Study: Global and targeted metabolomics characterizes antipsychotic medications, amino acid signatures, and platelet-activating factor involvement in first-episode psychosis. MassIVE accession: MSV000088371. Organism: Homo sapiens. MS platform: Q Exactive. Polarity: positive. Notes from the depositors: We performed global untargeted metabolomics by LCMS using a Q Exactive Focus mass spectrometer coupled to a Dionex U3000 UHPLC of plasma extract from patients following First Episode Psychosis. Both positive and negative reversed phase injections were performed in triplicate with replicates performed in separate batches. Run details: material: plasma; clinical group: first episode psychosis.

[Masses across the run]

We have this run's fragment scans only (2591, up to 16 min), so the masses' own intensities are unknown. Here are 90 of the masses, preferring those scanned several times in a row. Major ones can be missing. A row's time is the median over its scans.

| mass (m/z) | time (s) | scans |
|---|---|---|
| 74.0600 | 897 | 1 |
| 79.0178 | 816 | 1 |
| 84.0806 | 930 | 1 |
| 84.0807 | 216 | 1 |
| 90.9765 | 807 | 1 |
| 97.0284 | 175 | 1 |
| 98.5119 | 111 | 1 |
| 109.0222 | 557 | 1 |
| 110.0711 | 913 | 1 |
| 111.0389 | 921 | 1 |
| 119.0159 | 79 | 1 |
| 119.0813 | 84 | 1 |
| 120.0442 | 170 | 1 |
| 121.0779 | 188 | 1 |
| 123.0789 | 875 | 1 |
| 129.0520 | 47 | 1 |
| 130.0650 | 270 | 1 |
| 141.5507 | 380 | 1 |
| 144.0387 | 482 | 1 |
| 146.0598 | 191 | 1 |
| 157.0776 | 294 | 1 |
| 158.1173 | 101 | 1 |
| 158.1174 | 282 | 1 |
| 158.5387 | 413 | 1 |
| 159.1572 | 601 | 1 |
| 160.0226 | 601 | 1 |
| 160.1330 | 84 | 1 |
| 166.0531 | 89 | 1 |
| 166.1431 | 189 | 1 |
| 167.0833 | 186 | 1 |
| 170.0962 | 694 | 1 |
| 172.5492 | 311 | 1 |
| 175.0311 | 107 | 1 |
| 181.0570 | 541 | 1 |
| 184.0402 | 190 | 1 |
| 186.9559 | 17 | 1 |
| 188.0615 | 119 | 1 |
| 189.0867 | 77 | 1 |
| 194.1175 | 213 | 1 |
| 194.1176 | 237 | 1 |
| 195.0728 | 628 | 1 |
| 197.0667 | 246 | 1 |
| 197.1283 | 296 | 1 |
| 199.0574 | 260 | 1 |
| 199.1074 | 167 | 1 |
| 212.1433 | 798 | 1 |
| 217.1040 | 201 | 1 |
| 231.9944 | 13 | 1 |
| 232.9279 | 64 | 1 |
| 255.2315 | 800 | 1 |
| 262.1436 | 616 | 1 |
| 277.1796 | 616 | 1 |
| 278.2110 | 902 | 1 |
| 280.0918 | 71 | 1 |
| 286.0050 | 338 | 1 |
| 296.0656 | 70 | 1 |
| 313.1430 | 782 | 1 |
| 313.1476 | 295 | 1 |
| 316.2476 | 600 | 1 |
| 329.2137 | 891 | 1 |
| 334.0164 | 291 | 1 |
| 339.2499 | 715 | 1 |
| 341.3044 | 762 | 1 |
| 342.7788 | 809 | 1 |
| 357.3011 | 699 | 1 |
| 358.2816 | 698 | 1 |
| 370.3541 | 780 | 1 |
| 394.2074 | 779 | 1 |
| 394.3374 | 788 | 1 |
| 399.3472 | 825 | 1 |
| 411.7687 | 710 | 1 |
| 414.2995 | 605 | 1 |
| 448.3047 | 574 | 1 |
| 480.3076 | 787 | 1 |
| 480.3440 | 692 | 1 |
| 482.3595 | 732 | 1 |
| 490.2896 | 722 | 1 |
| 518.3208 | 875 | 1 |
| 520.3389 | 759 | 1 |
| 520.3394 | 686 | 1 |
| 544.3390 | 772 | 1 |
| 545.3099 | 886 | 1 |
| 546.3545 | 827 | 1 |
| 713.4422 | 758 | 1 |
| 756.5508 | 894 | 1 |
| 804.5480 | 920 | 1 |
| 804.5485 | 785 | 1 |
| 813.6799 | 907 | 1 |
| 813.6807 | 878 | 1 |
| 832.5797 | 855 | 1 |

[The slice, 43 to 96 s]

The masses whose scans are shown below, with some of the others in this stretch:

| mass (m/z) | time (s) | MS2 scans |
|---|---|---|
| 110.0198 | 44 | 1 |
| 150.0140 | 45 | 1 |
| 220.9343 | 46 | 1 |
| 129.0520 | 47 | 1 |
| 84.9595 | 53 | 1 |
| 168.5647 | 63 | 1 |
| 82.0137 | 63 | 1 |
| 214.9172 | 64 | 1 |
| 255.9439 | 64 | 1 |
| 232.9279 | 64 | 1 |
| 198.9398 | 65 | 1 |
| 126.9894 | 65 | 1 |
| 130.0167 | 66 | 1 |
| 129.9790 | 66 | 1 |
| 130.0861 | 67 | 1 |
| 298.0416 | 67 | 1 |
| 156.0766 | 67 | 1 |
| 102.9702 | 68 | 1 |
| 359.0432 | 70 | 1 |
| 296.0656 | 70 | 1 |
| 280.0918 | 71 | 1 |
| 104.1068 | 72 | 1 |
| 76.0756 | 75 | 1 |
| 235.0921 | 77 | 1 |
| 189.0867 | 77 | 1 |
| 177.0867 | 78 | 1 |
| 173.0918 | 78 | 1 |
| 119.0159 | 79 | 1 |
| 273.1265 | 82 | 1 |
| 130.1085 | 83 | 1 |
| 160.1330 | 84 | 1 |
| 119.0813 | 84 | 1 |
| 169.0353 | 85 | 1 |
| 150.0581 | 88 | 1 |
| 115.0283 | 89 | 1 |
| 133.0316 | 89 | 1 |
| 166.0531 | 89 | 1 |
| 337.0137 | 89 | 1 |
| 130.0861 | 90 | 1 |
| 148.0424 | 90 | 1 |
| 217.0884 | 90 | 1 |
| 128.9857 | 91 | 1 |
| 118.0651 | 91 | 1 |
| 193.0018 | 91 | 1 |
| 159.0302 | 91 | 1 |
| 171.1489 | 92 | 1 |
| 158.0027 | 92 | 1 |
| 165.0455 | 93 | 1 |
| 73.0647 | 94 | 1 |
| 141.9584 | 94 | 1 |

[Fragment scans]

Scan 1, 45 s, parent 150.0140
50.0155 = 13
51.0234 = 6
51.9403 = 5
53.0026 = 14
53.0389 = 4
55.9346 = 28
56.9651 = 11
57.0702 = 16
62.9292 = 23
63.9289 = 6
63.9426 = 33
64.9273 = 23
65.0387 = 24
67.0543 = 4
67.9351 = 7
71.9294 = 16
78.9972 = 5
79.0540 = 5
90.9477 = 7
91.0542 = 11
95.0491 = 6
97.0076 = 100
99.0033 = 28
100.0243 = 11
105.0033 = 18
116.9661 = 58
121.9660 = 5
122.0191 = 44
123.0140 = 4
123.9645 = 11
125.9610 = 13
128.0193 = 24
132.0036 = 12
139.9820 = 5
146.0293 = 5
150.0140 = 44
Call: Precursor loses H2O to 132.0036, CO to 122.0191.

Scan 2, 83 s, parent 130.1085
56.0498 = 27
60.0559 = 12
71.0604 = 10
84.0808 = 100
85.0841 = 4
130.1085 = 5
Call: C4H12N5+; most likely C4H11N5 as [M+H]+. No structure assigned. Much of the strong signal is not assigned to this ion.

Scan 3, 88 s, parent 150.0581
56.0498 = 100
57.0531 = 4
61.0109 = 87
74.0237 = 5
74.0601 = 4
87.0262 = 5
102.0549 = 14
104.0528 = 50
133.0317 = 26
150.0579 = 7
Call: [M+H]+ of Methionine (C5H11NO2S); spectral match. CSCCC(N)C(=O)O. Belongs to Carboxylic acids and derivatives.
Annotated peaks:
- 56.0498 C3H6N+
- 61.0109 C2H5S+
- 74.0237 C2H4NO2+
- 74.0601 C3H8NO+
- 87.0262 C4H7S+
- 102.0549 C4H8NO2+
- 104.0528 C4H10NS+
- 133.0317 C5H9O2S+
- 150.0579 C5H12NO2S+ (precursor)

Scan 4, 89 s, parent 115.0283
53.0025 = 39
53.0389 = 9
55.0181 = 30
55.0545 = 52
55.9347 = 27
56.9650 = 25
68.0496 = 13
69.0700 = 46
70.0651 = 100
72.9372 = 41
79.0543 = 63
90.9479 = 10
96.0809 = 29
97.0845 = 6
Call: By mass alone: 55.0181 C3H3O+.

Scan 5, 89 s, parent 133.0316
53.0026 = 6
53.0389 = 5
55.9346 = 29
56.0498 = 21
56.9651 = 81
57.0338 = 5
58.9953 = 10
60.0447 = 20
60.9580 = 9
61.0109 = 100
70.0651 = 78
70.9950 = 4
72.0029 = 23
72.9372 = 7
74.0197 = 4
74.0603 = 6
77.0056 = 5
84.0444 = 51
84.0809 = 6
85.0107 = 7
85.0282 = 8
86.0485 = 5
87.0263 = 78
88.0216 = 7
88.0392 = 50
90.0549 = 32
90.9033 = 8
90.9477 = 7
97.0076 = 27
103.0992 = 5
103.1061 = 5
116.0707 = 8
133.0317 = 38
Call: Elutes with scan 3, and together they fit one molecule, C5H11NO2S, as [M+H]+ there and [M+H-NH3]+ here. Going by this scan only: Precursor loses CH2O2 to 87.0263. By mass alone: 85.0282 C4H5O2+, 60.0447 C2H6NO+, 56.0498 C3H6N+, 53.0389 C4H5+.

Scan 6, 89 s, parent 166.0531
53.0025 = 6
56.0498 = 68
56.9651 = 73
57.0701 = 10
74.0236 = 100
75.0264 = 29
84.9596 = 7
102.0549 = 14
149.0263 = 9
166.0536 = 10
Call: Likely Methionine sulfoxide, C[S+]([O-])CCC(N)C(=O)O (C5H11NO3S, [M+H]+). (p = 0.87). Class: Carboxylic acids and derivatives.
Annotated peaks:
- 53.0025 C3HO+
- 56.0498 C3H6N+
- 57.0701 C4H9+
- 74.0236 C2H4NO2+
- 102.0549 C4H8NO2+ (piece *CCC(N)C(=O)O)
- 149.0263 C5H9O3S+
- 166.0536 C5H12NO3S+ (precursor)
Candidates for C5H11NO3S [M+H]+, with the chance of each:
- Methionine sulfoxide, C[S+]([O-])CCC(N)C(=O)O 0.87
- not listed 0.13

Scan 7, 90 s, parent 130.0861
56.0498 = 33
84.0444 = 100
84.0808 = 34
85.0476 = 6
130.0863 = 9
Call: [M+H]+ of C6H11NO2; best candidate, uncertain: Pipecolic acid, O=C(O)C1CCCCN1. (p = 0.68). Class: Carboxylic acids and derivatives.
Annotated peaks:
- 56.0498 C3H6N+
- 84.0444 C4H6NO+
- 84.0808 C5H10N+
- 130.0863 C6H12NO2+ (precursor)
Candidates for C6H11NO2 [M+H]+, with the chance of each:
- Pipecolic acid, O=C(O)C1CCCCN1 0.68
- not listed 0.32

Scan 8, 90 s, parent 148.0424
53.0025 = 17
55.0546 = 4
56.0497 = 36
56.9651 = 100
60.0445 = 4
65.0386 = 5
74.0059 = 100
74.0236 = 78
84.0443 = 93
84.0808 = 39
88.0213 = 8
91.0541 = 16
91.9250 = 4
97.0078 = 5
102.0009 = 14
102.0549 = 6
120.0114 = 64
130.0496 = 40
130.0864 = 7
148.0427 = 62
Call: Best ion formula, uncertain: C5H10NO2S+. (p = 0.90). Class: Carboxylic acids and derivatives.
Annotated peaks:
- 53.0025 C3HO+
- 56.0497 C3H6N+
- 60.0445 C2H6NO+
- 65.0386 C5H5+
- 74.0059 C2H4NS+
- 74.0236 C2H4NO2+
- 84.0443 C4H6NO+
- 84.0808 C5H10N+
- 88.0213 C3H6NS+
- 102.0009 C3H4NOS+
- 102.0549 C4H8NO2+
- 120.0114 C3H6NO2S+
- 148.0427 C5H10NO2S+ (precursor)

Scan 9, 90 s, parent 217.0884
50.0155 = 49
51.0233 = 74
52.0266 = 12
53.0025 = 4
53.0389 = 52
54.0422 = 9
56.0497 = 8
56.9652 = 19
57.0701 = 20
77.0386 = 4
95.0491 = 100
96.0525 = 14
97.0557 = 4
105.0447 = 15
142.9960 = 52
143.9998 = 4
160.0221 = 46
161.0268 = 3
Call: By mass alone: 95.0491 C6H7O+, 57.0701 C4H9+, 53.0389 C4H5+, 51.0233 C4H3+. Formula candidates: C10H17O3S+ 0.09.

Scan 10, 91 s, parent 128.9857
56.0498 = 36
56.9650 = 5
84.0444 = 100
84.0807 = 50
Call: Not annotated.

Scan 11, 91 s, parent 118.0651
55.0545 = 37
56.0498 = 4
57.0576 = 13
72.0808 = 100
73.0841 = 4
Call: The ion is C8H8N+. Much of the strong signal is not assigned to this ion.

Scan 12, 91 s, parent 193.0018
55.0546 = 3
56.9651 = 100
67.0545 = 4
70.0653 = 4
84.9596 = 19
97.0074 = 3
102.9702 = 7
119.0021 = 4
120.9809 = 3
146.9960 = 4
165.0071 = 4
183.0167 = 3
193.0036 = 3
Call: Probably not a sample metabolite as such: calcium adduct ion, CaC4H9O6+. (p = 0.95)

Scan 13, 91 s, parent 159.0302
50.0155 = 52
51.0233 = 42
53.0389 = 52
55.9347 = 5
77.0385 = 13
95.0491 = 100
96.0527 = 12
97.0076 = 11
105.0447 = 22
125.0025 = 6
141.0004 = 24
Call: The ion is C6H8NO2S+. (p = 0.98) Class: Benzene and substituted derivatives. The selected precursor is its M+1 isotope peak.

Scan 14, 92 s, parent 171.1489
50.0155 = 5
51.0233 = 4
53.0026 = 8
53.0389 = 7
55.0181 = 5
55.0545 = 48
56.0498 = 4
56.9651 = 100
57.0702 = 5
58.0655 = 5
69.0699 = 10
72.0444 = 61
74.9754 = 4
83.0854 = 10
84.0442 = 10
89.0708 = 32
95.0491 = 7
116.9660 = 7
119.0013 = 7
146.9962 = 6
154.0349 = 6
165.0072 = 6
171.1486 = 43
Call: Best ion formula, uncertain: C9H19N2O+. (p = 0.54).
Annotated peaks:
- 51.0233 C4H3+
- 53.0026 C3HO+
- 53.0389 C4H5+
- 55.0181 C3H3O+
- 55.0545 C4H7+
- 57.0702 C4H9+
- 58.0655 C3H8N+
- 69.0699 C5H9+
- 72.0444 C3H6NO+
- 83.0854 C6H11+
- 84.0442 C4H6NO+
- 89.0708 C3H9N2O+
- 171.1486 C9H19N2O+ (precursor)
Candidates for C9H18N2O [M+H]+, with the chance of each:
- 3-Cyclohexyl-1,1-dimethylurea, CN(C)C(=O)NC1CCCCC1 0.24
- not listed 0.76

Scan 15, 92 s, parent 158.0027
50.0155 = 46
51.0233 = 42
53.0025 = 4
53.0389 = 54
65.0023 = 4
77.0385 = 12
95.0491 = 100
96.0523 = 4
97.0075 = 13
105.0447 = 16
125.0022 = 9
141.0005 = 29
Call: By mass alone: 53.0389 C4H5+, 51.0233 C4H3+.

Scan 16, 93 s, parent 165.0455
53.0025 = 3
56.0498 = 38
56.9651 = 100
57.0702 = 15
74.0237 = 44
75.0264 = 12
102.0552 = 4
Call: By mass alone: 74.0237 C2H4NO2+.

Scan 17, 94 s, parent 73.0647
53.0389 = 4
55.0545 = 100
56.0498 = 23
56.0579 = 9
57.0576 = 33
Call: C4H9O+; most likely C4H8O as [M+H]+. No structure assigned. (p = 0.97). Class: Organooxygen compounds.
Annotated peaks:
- 55.0545 C4H7+
Candidates for C4H8O [M+H]+, with the chance of each:
- 2-methylpropanal, CC(C)C=O 0.34
- Butanone, CCC(C)=O 0.11
- not listed 0.55

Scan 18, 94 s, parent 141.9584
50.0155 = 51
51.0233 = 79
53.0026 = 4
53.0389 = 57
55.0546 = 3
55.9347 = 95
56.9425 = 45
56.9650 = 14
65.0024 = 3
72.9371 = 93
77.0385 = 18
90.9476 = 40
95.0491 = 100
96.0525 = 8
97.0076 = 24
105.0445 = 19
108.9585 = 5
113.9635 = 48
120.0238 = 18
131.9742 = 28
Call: Probably not a sample metabolite as such: iron adduct ion, FeC3H4NO2+. (p = 0.97)

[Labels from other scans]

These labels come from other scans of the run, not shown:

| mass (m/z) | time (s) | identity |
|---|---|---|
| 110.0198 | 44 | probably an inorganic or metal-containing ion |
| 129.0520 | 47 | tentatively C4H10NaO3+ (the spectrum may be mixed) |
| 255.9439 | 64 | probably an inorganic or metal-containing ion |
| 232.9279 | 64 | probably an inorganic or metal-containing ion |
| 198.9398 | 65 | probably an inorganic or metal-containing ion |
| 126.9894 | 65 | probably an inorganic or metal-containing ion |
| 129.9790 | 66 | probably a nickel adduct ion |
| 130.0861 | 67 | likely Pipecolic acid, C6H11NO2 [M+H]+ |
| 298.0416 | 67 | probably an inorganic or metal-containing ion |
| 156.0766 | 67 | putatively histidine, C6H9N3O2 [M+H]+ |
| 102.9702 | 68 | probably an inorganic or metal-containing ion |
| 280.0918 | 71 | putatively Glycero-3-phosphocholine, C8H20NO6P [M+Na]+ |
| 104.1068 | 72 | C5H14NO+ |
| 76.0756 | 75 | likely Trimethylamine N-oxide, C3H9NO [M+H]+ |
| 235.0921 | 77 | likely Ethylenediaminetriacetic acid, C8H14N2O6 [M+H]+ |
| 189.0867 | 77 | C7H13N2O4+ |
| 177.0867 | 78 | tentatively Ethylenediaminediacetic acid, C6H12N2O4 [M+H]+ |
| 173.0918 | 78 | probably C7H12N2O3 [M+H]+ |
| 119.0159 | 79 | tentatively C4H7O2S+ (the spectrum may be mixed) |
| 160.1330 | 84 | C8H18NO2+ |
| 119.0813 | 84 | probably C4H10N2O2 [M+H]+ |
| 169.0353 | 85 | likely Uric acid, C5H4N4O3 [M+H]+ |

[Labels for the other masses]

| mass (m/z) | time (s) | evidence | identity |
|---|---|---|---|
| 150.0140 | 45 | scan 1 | unknown |
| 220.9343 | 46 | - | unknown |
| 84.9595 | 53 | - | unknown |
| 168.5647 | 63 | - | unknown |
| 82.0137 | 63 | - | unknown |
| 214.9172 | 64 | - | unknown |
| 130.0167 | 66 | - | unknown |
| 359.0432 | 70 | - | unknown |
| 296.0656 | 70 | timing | probably [M+K]+ of the molecule that gives 280.0918 (putatively Glycero-3-phosphocholine) |
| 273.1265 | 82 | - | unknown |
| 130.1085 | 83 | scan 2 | probably C4H11N5 [M+H]+ (the spectrum may be mixed) |
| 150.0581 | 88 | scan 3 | putatively Methionine, C5H11NO2S [M+H]+ |
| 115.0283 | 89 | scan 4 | unknown |
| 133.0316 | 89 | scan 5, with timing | probably [M+H-NH3]+ of the molecule that gives 150.0581 (putatively Methionine) |
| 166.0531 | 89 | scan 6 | likely Methionine sulfoxide, C5H11NO3S [M+H]+ |
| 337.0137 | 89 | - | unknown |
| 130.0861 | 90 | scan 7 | tentatively Pipecolic acid, C6H11NO2 [M+H]+ |
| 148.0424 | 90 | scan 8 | tentatively C5H10NO2S+ |
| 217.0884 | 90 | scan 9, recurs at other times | unknown (perhaps background, or a peak's tail) |
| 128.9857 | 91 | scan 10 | unknown |
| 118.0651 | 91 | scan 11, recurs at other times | probably C8H8N+ (the spectrum may be mixed) (perhaps background, or a peak's tail) |
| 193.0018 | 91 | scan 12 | probably a calcium adduct ion |
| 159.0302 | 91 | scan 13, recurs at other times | perhaps an isotope peak of C6H8NO2S+ (perhaps background, or a peak's tail) |
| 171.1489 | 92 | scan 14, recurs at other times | tentatively C9H19N2O+ (perhaps background, or a peak's tail) |
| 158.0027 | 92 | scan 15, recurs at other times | unknown (perhaps background, or a peak's tail) |
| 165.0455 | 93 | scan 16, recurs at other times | unknown (perhaps background, or a peak's tail) |
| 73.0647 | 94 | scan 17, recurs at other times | probably C4H8O [M+H]+ (perhaps background, or a peak's tail) |
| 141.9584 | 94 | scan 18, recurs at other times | probably an iron adduct ion (perhaps background, or a peak's tail) |

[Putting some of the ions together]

- At 71 s, 2 masses probably come from one molecule, putatively Glycero-3-phosphocholine (C8H20NO6P): 280.0918 [M+Na]+ and 296.0656 [M+K]+.
- At 88 s, 2 masses probably come from one molecule, putatively Methionine (C5H11NO2S): 150.0581 [M+H]+ and 133.0316 [M+H-NH3]+.